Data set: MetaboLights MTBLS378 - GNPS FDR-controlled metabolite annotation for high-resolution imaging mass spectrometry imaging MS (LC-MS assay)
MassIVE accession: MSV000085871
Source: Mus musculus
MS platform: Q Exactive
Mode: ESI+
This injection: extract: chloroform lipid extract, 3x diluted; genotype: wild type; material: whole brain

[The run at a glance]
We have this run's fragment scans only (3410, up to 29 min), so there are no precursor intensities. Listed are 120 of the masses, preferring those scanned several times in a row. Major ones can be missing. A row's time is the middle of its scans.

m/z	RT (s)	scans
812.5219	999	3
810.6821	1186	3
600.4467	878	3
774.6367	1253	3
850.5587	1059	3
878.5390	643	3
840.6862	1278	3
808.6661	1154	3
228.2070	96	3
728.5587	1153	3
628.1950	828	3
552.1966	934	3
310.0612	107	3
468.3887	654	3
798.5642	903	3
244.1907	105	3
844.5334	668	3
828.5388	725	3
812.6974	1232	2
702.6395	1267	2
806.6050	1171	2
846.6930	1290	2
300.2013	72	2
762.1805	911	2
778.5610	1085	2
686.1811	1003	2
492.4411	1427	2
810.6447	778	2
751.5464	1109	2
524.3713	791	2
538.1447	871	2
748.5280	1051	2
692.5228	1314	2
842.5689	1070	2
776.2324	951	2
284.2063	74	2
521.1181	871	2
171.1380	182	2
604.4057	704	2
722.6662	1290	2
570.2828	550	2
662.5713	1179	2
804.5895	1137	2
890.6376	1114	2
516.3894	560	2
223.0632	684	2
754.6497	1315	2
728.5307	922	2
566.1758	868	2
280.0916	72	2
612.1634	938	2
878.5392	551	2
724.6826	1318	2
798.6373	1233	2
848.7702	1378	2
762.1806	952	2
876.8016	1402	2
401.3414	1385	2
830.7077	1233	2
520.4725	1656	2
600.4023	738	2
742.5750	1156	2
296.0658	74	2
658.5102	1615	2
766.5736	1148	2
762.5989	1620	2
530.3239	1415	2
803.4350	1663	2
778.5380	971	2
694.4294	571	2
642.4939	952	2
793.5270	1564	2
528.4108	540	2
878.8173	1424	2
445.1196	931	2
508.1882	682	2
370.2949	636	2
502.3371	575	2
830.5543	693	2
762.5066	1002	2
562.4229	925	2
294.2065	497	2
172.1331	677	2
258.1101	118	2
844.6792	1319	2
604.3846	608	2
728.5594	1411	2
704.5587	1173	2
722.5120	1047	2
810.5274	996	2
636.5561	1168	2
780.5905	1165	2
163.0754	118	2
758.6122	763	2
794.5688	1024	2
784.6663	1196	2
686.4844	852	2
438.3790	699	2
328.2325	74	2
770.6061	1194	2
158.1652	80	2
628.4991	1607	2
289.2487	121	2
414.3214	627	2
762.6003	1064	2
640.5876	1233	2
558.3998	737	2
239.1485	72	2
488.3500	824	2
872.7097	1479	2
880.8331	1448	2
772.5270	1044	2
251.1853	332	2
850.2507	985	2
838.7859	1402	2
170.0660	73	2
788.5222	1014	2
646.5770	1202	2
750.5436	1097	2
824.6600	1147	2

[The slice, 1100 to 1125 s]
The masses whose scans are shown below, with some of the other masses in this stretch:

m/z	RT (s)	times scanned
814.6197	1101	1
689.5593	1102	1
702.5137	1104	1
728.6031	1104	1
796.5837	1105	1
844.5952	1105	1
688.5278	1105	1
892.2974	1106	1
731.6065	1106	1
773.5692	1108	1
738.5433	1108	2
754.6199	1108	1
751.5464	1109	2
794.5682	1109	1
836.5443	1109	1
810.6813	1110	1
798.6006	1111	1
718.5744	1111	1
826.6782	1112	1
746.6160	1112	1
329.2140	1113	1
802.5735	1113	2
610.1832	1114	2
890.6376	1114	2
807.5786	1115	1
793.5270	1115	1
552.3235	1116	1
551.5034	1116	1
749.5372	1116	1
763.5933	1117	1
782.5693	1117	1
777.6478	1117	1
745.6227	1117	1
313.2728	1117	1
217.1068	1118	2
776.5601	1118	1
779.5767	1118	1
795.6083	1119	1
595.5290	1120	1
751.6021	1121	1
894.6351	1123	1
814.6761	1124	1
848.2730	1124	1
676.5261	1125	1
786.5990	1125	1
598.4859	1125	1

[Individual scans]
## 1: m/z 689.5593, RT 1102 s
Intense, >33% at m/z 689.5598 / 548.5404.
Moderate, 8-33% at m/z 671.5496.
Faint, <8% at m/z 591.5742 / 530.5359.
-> Likely the lipid PE-Cer 36:1;O2 (C38H77N2O6P, [M+H]+). Confidence 0.82.
Fragment ions:
548.5404 = C36H70NO2+ (loss of C2H8NO4P)
671.5496 = C38H76N2O5P+ (loss of H2O)
689.5598 = C38H78N2O6P+ precursor

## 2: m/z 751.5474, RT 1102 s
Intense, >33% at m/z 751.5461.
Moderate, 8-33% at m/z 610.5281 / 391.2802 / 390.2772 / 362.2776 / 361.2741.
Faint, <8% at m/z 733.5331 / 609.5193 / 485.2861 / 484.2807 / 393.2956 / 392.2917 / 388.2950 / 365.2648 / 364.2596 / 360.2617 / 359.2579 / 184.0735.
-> Composition C43H77NO7P+; not identified further. Confidence 0.94. Class: Glycerophospholipids. The selected precursor is its M+1 isotope peak.

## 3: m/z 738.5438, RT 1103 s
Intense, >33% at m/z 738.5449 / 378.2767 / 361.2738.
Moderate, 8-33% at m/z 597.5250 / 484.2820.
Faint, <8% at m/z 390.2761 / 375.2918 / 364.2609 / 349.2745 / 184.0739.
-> Likely formula C42H76NO7P ([M+H]+, ion C42H77NO7P+). Confidence 0.98. Class: Glycerophospholipids.
Fragment ions:
361.2738 = C23H37O3+
484.2820 = C25H43NO6P+
597.5250 = C40H69O3+ (loss of C2H8NO4P)
738.5449 = C42H77NO7P+ precursor

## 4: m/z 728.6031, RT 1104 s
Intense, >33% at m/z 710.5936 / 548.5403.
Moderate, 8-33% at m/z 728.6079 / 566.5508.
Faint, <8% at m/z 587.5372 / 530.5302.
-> Composition C42H82NO8+; not identified further. Confidence 1.00. Class: Sphingolipids.
Fragment ions:
530.5302 = C36H68NO+ (loss of C6H14O7)
548.5403 = C36H70NO2+ (loss of C6H12O6)
566.5508 = C36H72NO3+ (loss of C6H10O5)
710.5936 = C42H80NO7+ (loss of H2O)
728.6079 = C42H82NO8+ precursor

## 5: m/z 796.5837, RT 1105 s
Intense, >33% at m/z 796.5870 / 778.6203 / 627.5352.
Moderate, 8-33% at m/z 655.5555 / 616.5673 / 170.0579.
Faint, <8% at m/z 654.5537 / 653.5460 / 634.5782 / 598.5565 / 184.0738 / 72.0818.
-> Best ion formula, uncertain: C45H83NO8P+. Confidence 0.57.
Fragment ions:
170.0579 = C4H13NO4P+
184.0738 = C5H15NO4P+
598.5565 = C40H72NO2+ (loss of C5H11O6P)
616.5673 = C40H74NO3+ (loss of C5H9O5P)
627.5352 = C41H71O4+ (loss of C4H12NO4P)
634.5782 = C40H76NO4+ (loss of C5H7O4P)
796.5870 = C45H83NO8P+ precursor
Possible structures for C45H82NO8P [M+H]+ (probability):
PE-NMe2(18:3(9Z,12Z,15Z)/20:1(11Z)), CCC=CCC=CCC=CCCCCCCCC(=O)OCC(COP(=O)(O)OCCN(C)C)OC(=O)CCCCCCCCCC=CCCCCCCCC: 0.14
PE-NMe2(20:1(11Z)/18:3(9Z,12Z,15Z)), CCC=CCC=CCC=CCCCCCCCC(=O)OC(COC(=O)CCCCCCCCCC=CCCCCCCCC)COP(=O)(O)OCCN(C)C: 0.04
CCC=CCC=CCC=CCCCCCCCC(=O)OCC(COP(=O)(O)OCCN(C)C)OC(=O)CCCCCCCCCCCC=CCCCCCC: 0.04
CCCCCC=CCC=CCC=CCCCCC(=O)OCC(COP(=O)(O)OCCN(C)C)OC(=O)CCCCCCCCCCCC=CCCCCCC: 0.03
other: 0.75

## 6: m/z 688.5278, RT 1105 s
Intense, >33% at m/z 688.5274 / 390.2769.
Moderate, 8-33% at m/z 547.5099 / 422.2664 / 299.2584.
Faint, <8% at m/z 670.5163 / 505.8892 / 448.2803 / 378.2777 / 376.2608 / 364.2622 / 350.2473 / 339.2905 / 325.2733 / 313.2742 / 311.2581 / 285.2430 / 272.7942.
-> Likely formula C38H74NO7P ([M+H]+, ion C38H75NO7P+). Confidence 0.95. Class: Glycerophospholipids.
Fragment ions:
299.2584 = C18H35O3+
313.2742 = C19H37O3+
325.2733 = C20H37O3+
339.2905 = C21H39O3+
390.2769 = C20H41NO4P+
422.2664 = C20H41NO6P+
547.5099 = C36H67O3+ (loss of C2H8NO4P)
670.5163 = C38H73NO6P+ (loss of H2O)
688.5274 = C38H75NO7P+ precursor

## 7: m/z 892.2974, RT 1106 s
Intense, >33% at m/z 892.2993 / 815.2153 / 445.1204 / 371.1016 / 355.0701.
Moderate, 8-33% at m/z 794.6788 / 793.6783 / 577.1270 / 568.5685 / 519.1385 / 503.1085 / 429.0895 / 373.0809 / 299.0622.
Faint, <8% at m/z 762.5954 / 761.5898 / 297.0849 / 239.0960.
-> Likely siloxane background ion. Confidence 0.95.

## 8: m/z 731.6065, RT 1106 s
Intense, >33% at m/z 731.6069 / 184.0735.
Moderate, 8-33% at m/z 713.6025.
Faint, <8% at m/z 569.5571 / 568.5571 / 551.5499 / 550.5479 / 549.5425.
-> Fragments are those of a sphingomyelin. Mass fits SM 36:1;O2, C41H83N2O6P, as [M+H]+.
Fragment ions:
184.0735 = C5H15NO4P+
551.5499 = C35H71N2O2+ (loss of C6H13O4P)
713.6025 = C41H82N2O5P+ (loss of H2O)
731.6069 = C41H84N2O6P+ precursor

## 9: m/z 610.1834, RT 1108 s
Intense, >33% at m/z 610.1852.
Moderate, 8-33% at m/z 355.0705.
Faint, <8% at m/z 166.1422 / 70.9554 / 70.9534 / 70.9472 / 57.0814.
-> Likely siloxane background ion. This scan alone may not settle the call. Confidence 0.93.

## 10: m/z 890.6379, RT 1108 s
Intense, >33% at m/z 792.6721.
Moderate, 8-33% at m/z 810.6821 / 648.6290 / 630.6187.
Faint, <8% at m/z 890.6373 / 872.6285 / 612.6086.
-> Tentatively the lipid SHexCer 42:2;O2 (C48H91NO11S, [M+H]+). Confidence 0.64.
Fragment ions:
630.6187 = C42H80NO2+
648.6290 = C42H82NO3+
792.6721 = C48H90NO7+ (loss of H2O4S)
810.6821 = C48H92NO8+ (loss of SO3)
872.6285 = C48H90NO10S+ (loss of H2O)
890.6373 = C48H92NO11S+ precursor

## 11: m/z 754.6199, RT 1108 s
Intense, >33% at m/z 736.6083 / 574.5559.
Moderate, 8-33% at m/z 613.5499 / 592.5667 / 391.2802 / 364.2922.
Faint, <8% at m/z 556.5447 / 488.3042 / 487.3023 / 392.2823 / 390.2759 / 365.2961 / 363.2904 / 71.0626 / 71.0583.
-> Tentatively the lipid HexCer 38:2;O2 (C44H83NO8, [M+H]+). Confidence 0.61.
Fragment ions:
363.2904 = C23H39O3+
392.2823 = C23H38NO4+
574.5559 = C38H72NO2+ (loss of C6H12O6)
592.5667 = C38H74NO3+ (loss of C6H10O5)
736.6083 = C44H82NO7+ (loss of H2O)

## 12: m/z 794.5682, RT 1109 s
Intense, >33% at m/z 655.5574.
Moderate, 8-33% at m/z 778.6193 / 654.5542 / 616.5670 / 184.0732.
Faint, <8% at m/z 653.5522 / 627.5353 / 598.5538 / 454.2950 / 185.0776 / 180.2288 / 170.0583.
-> Composition C45H81NO8P+; not identified further. Confidence 0.95. Class: Glycerophospholipids.
Fragment ions:
184.0732 = C5H15NO4P+
454.2950 = C21H45NO7P+
616.5670 = C40H74NO3+ (loss of C5H7O5P)
627.5353 = C41H71O4+ (loss of C4H10NO4P)
653.5522 = C43H73O4+ (loss of C2H8NO4P)
654.5542 = C39H77NO4P+ (loss of C6H4O4)

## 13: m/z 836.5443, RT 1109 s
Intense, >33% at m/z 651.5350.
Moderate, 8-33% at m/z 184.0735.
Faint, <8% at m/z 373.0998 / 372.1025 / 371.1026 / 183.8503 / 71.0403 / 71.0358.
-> phosphatidylserine; PS 40:6; C46H78NO10P; [M+H]+. Sum composition; the individual chains are not resolved.

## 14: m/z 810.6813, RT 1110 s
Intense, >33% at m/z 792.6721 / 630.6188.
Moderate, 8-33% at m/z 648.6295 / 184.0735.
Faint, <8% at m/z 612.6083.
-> Likely formula C48H91NO8 ([M+H]+, ion C48H92NO8+). Confidence 0.98. Class: Sphingolipids.
Fragment ions:
612.6083 = C42H78NO+ (loss of C6H14O7)
630.6188 = C42H80NO2+ (loss of C6H12O6)
648.6295 = C42H82NO3+ (loss of C6H10O5)
792.6721 = C48H90NO7+ (loss of H2O)

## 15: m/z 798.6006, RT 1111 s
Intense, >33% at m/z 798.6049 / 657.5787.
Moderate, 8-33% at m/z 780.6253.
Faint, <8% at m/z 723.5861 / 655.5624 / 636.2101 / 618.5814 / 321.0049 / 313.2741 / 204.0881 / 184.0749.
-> Best ion formula, uncertain: C45H85NO8P+. Confidence 0.82. Class: Glycerophospholipids.
Fragment ions:
618.5814 = C40H76NO3+ (loss of C5H9O5P)
657.5787 = C43H77O4+ (loss of C2H8NO4P)
798.6049 = C45H85NO8P+ precursor

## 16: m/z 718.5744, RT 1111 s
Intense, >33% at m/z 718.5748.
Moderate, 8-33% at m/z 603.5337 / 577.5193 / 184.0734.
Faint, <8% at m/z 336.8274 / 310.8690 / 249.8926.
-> ether phosphatidylcholine; PC O-32:1; C40H80NO7P; [M+H]+. Sum composition; the individual chains are not resolved.
Fragment ions:
184.0734 = C5H15NO4P+
577.5193 = C37H69O4+
603.5337 = C39H71O4+
718.5748 = C40H81NO7P+ precursor

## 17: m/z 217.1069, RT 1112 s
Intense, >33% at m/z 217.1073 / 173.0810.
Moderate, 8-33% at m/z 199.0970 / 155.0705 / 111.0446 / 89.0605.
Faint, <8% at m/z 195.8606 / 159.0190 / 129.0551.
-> [M+H]+ of C10H16O5; a weak lead is Lactone G (AA-DEG), O=C1CCCCC(=O)OCCOCCO1 or something close to it. Confidence 0.64.
Fragment ions:
89.0605 = C4H9O2+ (loss of C6H8O3)
111.0446 = C6H7O2+ (loss of C4H10O3)
129.0551 = C6H9O3+ (loss of C4H8O2)
155.0705 = C8H11O3+ (loss of C2H6O2)
173.0810 = C8H13O4+ (loss of C2H4O)
199.0970 = C10H15O4+ (loss of H2O)
217.1073 = C10H17O5+ precursor
Possible structures (probability):
Lactone G (AA-DEG), O=C1CCCCC(=O)OCCOCCO1 as [M+H]+: 0.32
bis(2-hydroxyethyl) hexanedioate, O=C(CCCCC(=O)OCCO)OCCO as [M+H-H2O]+: 0.07
6-[2-(2-hydroxyethoxy)ethoxy]-6-oxohexanoic acid, O=C(O)CCCCC(=O)OCCOCCO as [M+H-H2O]+: 0.06
other: 0.55

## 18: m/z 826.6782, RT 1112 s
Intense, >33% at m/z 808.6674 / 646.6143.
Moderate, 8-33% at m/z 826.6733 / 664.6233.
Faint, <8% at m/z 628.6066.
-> Likely formula C48H91NO9 ([M+H]+, ion C48H92NO9+). Confidence 0.96.
Fragment ions:
646.6143 = C42H80NO3+ (loss of C6H12O6)
664.6233 = C42H82NO4+ (loss of C6H10O5)
808.6674 = C48H90NO8+ (loss of H2O)
826.6733 = C48H92NO9+ precursor

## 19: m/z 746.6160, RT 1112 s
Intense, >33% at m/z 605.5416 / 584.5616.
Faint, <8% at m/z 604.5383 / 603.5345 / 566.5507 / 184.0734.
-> Tentative formulas, best first: C42H84NO9+, score 0.56. If right, neutral C42H83NO9, [M+H]+. Under C42H84NO9+: peaks explained: 605.5416 C35H73O7+, 584.5616 C36H74NO4+. Mass differences fit C6H10O5 to 584.5616.

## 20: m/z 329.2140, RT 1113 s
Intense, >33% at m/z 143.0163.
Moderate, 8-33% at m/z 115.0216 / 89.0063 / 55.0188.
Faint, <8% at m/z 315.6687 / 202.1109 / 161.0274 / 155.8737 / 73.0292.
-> Tentative formulas, best first: C18H33O3S+, score 0.39. By mass alone: 55.0188 C3H3O+.

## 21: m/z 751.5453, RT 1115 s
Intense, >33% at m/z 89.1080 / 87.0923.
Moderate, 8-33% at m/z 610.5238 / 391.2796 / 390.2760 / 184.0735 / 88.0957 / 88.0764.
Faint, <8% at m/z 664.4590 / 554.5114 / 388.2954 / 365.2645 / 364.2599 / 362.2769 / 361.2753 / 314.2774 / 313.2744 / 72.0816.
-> By mass alone: 89.1080 C4H13N2+, 88.0764 C4H10NO+, 87.0923 C4H11N2+, 72.0816 C4H10N+.

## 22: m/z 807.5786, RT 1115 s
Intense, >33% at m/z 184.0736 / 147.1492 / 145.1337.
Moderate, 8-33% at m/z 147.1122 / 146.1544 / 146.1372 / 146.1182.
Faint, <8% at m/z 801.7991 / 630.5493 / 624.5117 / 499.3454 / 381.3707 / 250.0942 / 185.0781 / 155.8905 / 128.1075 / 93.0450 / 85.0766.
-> By mass alone: 147.1492 C7H19N2O+, 147.1122 C6H15N2O2+, 146.1544 C8H20NO+.

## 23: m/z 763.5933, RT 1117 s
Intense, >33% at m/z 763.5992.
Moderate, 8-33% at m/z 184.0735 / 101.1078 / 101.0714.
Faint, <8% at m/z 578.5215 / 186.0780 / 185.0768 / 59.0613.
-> By mass alone: 101.1078 C5H13N2+, 101.0714 C4H9N2O+, 59.0613 C2H7N2+.

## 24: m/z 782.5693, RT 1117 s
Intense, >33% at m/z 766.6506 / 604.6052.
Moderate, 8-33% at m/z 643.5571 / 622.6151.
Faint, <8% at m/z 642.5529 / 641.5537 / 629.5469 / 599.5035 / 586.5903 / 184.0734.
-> Best ion formula, uncertain: C44H81NO8P+. Much of the strong signal is not assigned to this ion.

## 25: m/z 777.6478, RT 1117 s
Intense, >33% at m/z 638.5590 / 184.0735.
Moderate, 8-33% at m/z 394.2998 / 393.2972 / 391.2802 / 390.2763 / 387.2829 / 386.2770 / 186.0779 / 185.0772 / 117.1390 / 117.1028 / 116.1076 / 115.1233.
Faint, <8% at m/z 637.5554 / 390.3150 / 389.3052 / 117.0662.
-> Best ion formula, uncertain: C43H90N2O7P+. Confidence 0.75.
Fragment ions:
115.1233 = C6H15N2+
116.1076 = C6H14NO+
117.0662 = C4H9N2O2+
117.1028 = C5H13N2O+
117.1390 = C6H17N2+
184.0735 = C5H15NO4P+
637.5554 = C36H78O6P+ (loss of C7H12N2O)

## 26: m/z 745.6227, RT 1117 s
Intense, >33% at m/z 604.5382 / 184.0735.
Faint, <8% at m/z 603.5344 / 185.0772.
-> Likely formula C42H85N2O6P ([M+H]+, ion C42H86N2O6P+). Confidence 0.94. Class: Sphingolipids.
Fragment ions:
184.0735 = C5H15NO4P+

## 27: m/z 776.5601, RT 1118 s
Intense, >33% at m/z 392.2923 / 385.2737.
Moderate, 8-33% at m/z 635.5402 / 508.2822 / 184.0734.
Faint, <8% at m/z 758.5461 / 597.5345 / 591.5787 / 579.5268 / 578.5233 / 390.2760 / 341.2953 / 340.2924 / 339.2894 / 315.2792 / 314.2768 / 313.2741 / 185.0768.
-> Composition C45H79NO7P+; not identified further. Confidence 1.00. Class: Glycerophospholipids.
Fragment ions:
184.0734 = C5H15NO4P+
313.2741 = C19H37O3+
508.2822 = C27H43NO6P+
635.5402 = C43H71O3+ (loss of C2H8NO4P)

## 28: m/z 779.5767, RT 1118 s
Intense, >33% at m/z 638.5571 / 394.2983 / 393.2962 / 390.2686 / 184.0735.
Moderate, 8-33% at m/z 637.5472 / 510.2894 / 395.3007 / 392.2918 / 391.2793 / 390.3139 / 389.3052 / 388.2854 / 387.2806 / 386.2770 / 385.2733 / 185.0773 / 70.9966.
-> Best ion formula, uncertain: C44H80N2O7P+. This scan alone may not settle the call. Confidence 0.66.
Fragment ions:
184.0735 = C5H15NO4P+
388.2854 = C24H38NO3+

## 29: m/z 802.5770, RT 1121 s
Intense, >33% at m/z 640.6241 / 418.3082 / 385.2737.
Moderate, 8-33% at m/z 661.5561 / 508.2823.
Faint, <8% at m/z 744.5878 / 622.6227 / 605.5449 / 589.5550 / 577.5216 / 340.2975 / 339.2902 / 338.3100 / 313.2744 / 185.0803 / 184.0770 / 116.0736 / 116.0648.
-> Best ion formula, uncertain: C47H81NO7P+.

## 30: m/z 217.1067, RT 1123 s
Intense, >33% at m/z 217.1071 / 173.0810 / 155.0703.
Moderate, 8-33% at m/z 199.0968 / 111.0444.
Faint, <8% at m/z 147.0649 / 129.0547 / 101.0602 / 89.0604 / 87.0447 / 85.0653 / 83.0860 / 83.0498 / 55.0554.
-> Tentatively Lactone G (AA-DEG), O=C1CCCCC(=O)OCCOCCO1 (C10H16O5, [M+H]+). This scan alone may not settle the call. Confidence 0.58.
Fragment ions:
89.0604 = C4H9O2+ (loss of C6H8O3)
101.0602 = C5H9O2+ (loss of C5H8O3)
111.0444 = C6H7O2+ (loss of C4H10O3)
129.0547 = C6H9O3+ (loss of C4H8O2)
155.0703 = C8H11O3+ (loss of C2H6O2)
173.0810 = C8H13O4+ (loss of C2H4O)
199.0968 = C10H15O4+ (loss of H2O)
217.1071 = C10H17O5+ precursor
Possible structures for C10H16O5 [M+H]+ (probability):
Lactone G (AA-DEG), O=C1CCCCC(=O)OCCOCCO1: 0.58
other: 0.42

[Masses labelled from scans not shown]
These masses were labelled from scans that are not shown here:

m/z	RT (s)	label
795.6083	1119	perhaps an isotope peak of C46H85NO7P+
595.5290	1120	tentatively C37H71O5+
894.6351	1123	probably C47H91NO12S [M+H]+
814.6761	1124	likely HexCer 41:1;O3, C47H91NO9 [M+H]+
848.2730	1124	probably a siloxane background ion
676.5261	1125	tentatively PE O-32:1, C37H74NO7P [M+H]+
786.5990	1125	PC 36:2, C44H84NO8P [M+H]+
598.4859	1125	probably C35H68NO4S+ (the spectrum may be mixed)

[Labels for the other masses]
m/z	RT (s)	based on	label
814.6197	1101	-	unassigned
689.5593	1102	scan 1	likely PE-Cer 36:1;O2, C38H77N2O6P [M+H]+
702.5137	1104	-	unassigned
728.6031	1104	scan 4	C42H82NO8+
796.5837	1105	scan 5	tentatively C45H83NO8P+
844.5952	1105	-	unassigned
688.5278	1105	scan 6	probably C38H74NO7P [M+H]+
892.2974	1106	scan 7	probably a siloxane background ion
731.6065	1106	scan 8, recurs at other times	SM 36:1;O2, C41H83N2O6P [M+H]+ (perhaps background, or a peak's tail)
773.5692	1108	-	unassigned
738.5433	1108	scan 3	probably C42H76NO7P [M+H]+
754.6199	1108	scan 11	tentatively HexCer 38:2;O2, C44H83NO8 [M+H]+
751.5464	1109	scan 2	perhaps an isotope peak of C43H77NO7P+
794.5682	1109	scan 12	C45H81NO8P+
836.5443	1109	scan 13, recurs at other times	PS 40:6, C46H78NO10P [M+H]+ (perhaps background, or a peak's tail)
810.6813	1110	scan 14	probably C48H91NO8 [M+H]+
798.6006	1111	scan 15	tentatively C45H85NO8P+
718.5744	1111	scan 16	PC O-32:1, C40H80NO7P [M+H]+
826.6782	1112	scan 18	probably C48H91NO9 [M+H]+
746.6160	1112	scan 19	unassigned
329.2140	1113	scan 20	unassigned
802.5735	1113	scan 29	tentatively C47H81NO7P+
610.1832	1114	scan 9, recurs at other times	probably a siloxane background ion (perhaps background, or a peak's tail)
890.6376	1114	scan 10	tentatively SHexCer 42:2;O2, C48H91NO11S [M+H]+
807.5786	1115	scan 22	unassigned
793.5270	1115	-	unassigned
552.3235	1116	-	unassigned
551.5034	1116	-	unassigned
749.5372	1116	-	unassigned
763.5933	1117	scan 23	unassigned
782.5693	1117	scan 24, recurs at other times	tentatively C44H81NO8P+ (the spectrum may be mixed) (perhaps background, or a peak's tail)
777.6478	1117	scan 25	tentatively C43H90N2O7P+
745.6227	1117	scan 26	probably C42H85N2O6P [M+H]+
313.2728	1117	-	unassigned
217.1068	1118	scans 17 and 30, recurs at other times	tentatively Lactone G (AA-DEG) or an isomer, C10H16O5 [M+H]+, usually a lab contaminant (perhaps background, or a peak's tail)
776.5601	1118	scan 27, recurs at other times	C45H79NO7P+ (perhaps background, or a peak's tail)
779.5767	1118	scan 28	tentatively C44H80N2O7P+
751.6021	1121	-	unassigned